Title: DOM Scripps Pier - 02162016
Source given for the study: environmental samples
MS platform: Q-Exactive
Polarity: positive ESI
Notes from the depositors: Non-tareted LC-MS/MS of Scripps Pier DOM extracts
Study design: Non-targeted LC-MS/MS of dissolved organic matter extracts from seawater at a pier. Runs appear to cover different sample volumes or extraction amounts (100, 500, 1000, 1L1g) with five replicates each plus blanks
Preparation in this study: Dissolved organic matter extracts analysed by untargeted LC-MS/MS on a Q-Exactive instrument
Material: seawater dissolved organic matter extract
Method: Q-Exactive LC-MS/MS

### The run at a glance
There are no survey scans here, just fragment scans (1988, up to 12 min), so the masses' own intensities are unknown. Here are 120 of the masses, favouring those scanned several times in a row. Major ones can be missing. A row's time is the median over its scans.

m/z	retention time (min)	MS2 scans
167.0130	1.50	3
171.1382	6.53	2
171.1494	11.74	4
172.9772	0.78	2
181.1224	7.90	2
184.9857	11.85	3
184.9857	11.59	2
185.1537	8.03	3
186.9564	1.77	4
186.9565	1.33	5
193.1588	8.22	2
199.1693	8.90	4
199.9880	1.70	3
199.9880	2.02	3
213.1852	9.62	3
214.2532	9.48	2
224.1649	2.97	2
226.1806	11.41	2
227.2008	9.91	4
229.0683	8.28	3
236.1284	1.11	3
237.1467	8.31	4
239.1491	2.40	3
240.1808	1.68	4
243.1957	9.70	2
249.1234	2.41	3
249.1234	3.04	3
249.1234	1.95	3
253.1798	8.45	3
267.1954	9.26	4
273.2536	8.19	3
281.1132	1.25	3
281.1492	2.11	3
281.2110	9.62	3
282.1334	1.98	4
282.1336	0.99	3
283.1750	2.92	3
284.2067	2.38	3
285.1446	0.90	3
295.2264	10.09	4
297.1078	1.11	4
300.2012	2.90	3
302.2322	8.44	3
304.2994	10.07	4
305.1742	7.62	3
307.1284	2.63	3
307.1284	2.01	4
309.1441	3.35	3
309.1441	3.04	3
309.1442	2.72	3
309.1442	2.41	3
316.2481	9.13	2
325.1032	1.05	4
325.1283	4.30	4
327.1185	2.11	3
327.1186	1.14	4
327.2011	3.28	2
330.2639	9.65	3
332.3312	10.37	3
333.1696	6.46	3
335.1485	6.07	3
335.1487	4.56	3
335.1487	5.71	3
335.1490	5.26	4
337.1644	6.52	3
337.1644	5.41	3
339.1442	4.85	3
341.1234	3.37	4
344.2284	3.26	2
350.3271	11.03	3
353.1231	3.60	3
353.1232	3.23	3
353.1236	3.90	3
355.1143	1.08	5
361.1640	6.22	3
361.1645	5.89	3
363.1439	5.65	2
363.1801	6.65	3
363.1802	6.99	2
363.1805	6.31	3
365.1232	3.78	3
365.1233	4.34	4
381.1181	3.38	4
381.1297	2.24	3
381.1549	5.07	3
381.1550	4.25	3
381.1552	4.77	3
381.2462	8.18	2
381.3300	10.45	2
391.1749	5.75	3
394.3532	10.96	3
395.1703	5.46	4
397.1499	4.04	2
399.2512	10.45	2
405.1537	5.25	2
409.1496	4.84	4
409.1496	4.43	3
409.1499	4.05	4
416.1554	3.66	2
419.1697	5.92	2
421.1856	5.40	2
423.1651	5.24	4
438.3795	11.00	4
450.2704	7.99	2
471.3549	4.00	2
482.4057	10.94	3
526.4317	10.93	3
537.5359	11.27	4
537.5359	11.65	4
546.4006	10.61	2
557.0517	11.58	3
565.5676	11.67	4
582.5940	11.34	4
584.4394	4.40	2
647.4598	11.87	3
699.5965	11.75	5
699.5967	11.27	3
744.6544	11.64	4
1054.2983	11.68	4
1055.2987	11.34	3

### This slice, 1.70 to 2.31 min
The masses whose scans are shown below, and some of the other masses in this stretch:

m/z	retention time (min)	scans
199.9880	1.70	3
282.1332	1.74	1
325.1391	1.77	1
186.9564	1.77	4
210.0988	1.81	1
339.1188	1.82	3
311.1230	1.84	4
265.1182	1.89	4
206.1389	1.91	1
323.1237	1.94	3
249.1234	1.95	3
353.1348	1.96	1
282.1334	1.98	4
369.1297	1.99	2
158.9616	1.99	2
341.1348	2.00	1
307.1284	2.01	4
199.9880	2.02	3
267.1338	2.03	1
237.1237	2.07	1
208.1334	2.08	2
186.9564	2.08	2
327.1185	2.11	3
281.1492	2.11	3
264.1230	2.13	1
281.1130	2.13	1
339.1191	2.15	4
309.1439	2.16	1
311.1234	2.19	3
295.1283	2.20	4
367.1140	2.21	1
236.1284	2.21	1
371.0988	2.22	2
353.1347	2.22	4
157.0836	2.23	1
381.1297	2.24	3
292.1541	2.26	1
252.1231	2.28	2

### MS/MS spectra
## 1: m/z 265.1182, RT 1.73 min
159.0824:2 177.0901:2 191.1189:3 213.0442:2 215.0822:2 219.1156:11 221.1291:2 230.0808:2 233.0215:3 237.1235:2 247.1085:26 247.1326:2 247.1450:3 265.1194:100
Composition C13H17N2O4+; not identified further. Estimated probability 1.00.
Peak assignments:
  191.1189: C11H15N2O+
  215.0822: C12H11N2O2+
  221.1291: C12H17N2O2+
  230.0808: C13H12NO3+
  237.1235: C12H17N2O3+
  247.1085: C13H15N2O3+
  265.1194: precursor

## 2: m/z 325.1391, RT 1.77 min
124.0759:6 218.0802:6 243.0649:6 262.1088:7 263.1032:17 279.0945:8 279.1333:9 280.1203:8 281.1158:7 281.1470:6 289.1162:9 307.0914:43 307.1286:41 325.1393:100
Likely formula C15H20N2O6 ([M+H]+, ion C15H21N2O6+). Estimated probability 0.71.
Peak assignments:
  124.0759: C7H10NO+
  243.0649: C14H11O4+
  262.1088: C14H16NO4+
  263.1032: C13H15N2O4+
  279.1333: C14H19N2O4+
  307.1286: C15H19N2O5+
  325.1393: precursor

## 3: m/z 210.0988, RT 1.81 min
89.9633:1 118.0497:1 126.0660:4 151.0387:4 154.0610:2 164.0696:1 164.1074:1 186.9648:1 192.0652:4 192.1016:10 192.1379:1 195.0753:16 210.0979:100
Tentative composition C8H12N5O2+. Estimated probability 0.67.
Peak assignments:
  126.0660: C5H8N3O+
  151.0387: C6H5N3O2+•
  154.0610: C6H8N3O2+
  192.0652: C8H8N4O2+•
  195.0753: C7H9N5O2+•
  210.0979: precursor
Structure candidates for C8H11N5O2 [M+H]+, most likely first:
  0.14 2-amino-6-methoxy-7,9-dimethylpurin-8-one, COc1nc(N)nc2c1n(C)c(=O)n2C
  0.10 8-hydroxy-6-imino-1,3,9-trimethylpurin-2-one, Cn1c(=N)c2nc(O)n(C)c2n(C)c1=O
  0.76 not listed

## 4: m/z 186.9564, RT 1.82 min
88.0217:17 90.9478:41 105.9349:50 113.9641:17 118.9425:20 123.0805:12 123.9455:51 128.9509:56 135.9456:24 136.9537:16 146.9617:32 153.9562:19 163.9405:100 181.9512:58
Reads as inorganic or metal-containing ion. Estimated probability 0.80.

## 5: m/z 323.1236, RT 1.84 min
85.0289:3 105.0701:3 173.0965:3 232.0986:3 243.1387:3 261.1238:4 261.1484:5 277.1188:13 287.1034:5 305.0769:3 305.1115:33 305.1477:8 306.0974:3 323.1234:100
Composition C15H19N2O6+; not identified further.

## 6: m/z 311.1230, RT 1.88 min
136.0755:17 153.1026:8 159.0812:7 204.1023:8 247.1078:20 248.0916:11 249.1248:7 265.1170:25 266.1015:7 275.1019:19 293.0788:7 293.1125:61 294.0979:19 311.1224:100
Neutral losses: NH3 to 294.0979, H2O to 293.1125, CH2O2 to 265.1170, CH2O2 + H2O to 247.1078. Small ions: 153.1026 C8H13N2O+. Candidate ion formulas, none certain: C13H16N6NaO2+ 0.14. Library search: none.

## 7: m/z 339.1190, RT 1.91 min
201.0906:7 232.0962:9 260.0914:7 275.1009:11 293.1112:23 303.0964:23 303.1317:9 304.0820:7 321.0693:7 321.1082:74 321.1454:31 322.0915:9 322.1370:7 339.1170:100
Neutral losses: H2O to 321.1082. No confident formula. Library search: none.

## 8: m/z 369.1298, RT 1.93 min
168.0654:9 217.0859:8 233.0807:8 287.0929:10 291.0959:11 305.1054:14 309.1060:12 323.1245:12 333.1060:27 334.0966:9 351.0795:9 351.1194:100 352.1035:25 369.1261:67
Neutral losses: NH3 to 352.1035, H2O to 351.1194, CH2O2 to 323.1245. No confident formula. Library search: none.

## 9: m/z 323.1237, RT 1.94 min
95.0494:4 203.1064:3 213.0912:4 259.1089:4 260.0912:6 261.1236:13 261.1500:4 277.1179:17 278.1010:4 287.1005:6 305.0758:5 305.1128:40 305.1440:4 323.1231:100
Composition C15H19N2O6+; not identified further. This scan alone may not settle the call. Estimated probability 0.97.
Peak assignments:
  95.0494: C6H7O+
  203.1064: C13H15O2+
  213.0912: C14H13O2+
  259.1089: C14H15N2O3+
  260.0912: C14H14NO4+
  261.1236: C14H17N2O3+
  277.1179: C14H17N2O4+
  305.1128: C15H17N2O5+
  323.1231: precursor

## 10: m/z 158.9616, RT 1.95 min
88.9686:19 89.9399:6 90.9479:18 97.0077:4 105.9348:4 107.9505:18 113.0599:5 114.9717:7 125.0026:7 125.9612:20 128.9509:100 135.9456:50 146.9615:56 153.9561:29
Reads as salt cluster ion. Estimated probability 0.80.

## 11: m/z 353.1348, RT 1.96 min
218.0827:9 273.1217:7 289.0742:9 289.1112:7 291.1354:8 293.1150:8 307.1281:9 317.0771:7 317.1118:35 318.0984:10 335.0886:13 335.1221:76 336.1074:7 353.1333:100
Tentative composition C16H21N2O7+. This scan alone may not settle the call.

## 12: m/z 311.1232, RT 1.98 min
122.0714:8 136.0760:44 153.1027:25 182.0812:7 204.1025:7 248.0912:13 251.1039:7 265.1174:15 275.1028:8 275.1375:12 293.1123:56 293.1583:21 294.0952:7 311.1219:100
Neutral losses: H2O to 293.1123, 2 H2O to 275.1028, CH2O2 to 265.1174, C5H7NO3 to 182.0812. Small ions: 153.1027 C8H13N2O+, 136.0760 C8H10NO+, 122.0714 C6H8N3+. Candidate ion formulas, none certain: C13H16N6NaO2+ 0.09. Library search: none.

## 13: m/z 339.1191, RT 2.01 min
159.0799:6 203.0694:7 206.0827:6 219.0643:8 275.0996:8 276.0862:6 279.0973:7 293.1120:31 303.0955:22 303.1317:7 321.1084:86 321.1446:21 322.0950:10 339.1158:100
Neutral losses: H2O to 321.1084. No confident formula. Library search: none.

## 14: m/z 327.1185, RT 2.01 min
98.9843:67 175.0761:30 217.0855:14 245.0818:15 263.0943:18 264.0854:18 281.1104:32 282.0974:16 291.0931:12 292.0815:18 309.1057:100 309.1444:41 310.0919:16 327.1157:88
Neutral losses: NH3 to 310.0919, H2O + NH3 to 292.0815, CH3NO to 282.0974. No confident formula. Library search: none.

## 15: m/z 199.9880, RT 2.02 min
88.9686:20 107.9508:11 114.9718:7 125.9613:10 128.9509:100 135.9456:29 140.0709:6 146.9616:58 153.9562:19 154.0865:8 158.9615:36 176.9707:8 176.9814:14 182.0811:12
Reads as inorganic or metal-containing ion. Estimated probability 0.80.

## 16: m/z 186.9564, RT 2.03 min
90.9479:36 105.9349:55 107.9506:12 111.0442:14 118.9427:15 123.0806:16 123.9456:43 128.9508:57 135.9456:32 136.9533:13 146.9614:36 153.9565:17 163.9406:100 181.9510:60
Reads as inorganic or metal-containing ion. Estimated probability 0.80.

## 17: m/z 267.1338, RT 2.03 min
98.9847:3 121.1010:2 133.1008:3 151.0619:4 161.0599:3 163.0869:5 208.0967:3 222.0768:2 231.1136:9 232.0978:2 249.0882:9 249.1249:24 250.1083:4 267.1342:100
Tentative composition C13H19N2O4+. Estimated probability 0.69.
Peak assignments:
  121.1010: C9H13+
  133.1008: C10H13+
  161.0599: C10H9O2+
  163.0869: C9H11N2O+
  208.0967: C11H14NO3+
  222.0768: C11H12NO4+
  231.1136: C13H15N2O2+
  232.0978: C13H14NO3+
  249.1249: C13H17N2O3+
  250.1083: C13H16NO4+
  267.1342: precursor

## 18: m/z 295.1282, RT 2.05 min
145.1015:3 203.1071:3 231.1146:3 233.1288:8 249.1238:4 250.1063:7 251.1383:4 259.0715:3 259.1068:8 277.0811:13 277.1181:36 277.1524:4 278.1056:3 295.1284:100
Composition C14H19N2O5+; not identified further. This scan alone may not settle the call. Estimated probability 0.92.
Peak assignments:
  145.1015: C11H13+
  203.1071: C13H15O2+
  233.1288: C13H17N2O2+
  249.1238: C13H17N2O3+
  277.1181: C14H17N2O4+
  295.1284: precursor

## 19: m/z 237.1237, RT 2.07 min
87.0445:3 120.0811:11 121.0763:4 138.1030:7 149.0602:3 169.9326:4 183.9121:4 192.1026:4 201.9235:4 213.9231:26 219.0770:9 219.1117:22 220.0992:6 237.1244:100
Composition C12H17N2O3+; not identified further. This scan alone may not settle the call.

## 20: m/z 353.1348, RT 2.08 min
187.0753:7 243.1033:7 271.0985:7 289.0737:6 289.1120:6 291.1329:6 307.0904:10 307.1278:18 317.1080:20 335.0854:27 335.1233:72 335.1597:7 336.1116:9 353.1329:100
Tentative composition C16H21N2O7+. This scan alone may not settle the call.

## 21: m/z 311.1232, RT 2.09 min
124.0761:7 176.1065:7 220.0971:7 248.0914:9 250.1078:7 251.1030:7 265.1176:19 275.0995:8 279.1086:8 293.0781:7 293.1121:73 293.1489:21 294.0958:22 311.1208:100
Neutral losses: NH3 to 294.0958, H2O to 293.1121, CH2O2 to 265.1176. Small ions: 124.0761 C7H10NO+. No confident formula. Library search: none.

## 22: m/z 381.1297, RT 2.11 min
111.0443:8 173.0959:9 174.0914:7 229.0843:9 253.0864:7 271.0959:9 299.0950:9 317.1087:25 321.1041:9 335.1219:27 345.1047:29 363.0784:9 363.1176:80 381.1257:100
Small ions: 111.0443 C6H7O2+. Candidate ion formulas, none certain: C18H22FN2O4S+ 0.17. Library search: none.

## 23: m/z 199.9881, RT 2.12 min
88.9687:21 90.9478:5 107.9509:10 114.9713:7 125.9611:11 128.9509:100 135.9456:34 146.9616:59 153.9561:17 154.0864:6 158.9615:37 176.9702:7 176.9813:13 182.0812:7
Reads as inorganic or metal-containing ion. Estimated probability 0.80.

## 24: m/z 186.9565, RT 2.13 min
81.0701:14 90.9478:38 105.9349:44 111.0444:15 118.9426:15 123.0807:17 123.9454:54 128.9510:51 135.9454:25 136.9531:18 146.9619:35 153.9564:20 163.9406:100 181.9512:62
Reads as inorganic or metal-containing ion. Estimated probability 0.80.

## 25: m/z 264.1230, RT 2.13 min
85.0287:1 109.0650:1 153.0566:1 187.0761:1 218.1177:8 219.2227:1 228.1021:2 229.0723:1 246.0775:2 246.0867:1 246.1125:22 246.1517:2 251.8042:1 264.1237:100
Likely formula C14H17NO4 ([M+H]+, ion C14H18NO4+). Estimated probability 0.84.
Peak assignments:
  85.0287: C4H5O2+
  109.0650: C7H9O+
  187.0761: C12H11O2+
  218.1177: C13H16NO2+
  228.1021: C14H14NO2+
  246.1125: C14H16NO3+
  264.1237: precursor

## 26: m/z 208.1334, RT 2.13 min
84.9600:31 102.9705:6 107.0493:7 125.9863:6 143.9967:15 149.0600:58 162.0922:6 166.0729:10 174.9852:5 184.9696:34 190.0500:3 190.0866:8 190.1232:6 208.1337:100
Tentative composition C12H18NO2+.

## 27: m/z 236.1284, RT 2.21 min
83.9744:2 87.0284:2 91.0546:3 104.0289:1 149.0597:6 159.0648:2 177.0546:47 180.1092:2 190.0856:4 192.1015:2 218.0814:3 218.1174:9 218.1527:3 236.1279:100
Likely formula C13H17NO3 ([M+H]+, ion C13H18NO3+). Estimated probability 0.71.
Peak assignments:
  91.0546: C7H7+
  149.0597: C9H9O2+
  177.0546: C10H9O3+
  190.0856: C11H12NO2+
  218.1174: C13H16NO2+
  236.1279: precursor

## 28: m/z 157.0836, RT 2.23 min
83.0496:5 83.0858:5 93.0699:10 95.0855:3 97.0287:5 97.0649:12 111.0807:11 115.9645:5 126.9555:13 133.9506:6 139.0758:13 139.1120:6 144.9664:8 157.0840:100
Small ions: 97.0287 C5H5O2+, 83.0496 C5H7O+. No confident formula. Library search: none.

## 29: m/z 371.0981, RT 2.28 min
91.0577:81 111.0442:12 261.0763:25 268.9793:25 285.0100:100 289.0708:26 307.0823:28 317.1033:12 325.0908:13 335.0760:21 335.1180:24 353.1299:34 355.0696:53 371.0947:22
Neutral losses: CH2O2 + H2O to 307.0823. Small ions: 111.0442 C6H7O2+. No confident formula. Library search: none.

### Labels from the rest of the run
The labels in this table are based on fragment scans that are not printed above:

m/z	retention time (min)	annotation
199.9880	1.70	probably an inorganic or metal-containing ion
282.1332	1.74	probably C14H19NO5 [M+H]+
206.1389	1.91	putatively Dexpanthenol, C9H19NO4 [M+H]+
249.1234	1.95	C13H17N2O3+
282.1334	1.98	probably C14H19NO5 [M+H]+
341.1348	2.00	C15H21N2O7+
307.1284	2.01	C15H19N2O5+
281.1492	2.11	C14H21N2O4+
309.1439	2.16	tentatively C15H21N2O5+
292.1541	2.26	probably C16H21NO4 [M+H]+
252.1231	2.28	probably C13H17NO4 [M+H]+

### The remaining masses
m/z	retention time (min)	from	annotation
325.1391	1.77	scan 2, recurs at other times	probably C15H20N2O6 [M+H]+ (perhaps background, or a peak's tail)
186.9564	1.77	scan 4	probably an inorganic or metal-containing ion
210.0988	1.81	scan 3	tentatively C8H12N5O2+
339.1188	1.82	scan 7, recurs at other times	unknown (perhaps background, or a peak's tail)
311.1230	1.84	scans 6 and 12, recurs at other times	unknown (perhaps background, or a peak's tail)
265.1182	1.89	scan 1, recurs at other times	C13H17N2O4+ (perhaps background, or a peak's tail)
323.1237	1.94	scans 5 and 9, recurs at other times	probably C15H19N2O6+ (perhaps background, or a peak's tail)
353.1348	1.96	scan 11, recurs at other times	tentatively C16H21N2O7+ (perhaps background, or a peak's tail)
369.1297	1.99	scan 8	unknown
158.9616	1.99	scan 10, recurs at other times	probably a salt cluster ion (perhaps background, or a peak's tail)
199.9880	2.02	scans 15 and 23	probably an inorganic or metal-containing ion
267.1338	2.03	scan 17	tentatively C13H19N2O4+
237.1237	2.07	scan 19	probably C12H17N2O3+
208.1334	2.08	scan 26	tentatively C12H18NO2+
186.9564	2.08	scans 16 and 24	probably an inorganic or metal-containing ion
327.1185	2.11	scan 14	unknown
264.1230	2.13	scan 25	probably C14H17NO4 [M+H]+
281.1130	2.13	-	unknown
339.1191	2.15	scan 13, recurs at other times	unknown (perhaps background, or a peak's tail)
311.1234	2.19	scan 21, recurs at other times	unknown (perhaps background, or a peak's tail)
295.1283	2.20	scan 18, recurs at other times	probably C14H19N2O5+ (perhaps background, or a peak's tail)
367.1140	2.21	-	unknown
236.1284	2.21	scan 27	probably C13H17NO3 [M+H]+
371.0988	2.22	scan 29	unknown
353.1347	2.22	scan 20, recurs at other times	tentatively C16H21N2O7+ (perhaps background, or a peak's tail)
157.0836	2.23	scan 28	unknown
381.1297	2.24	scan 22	unknown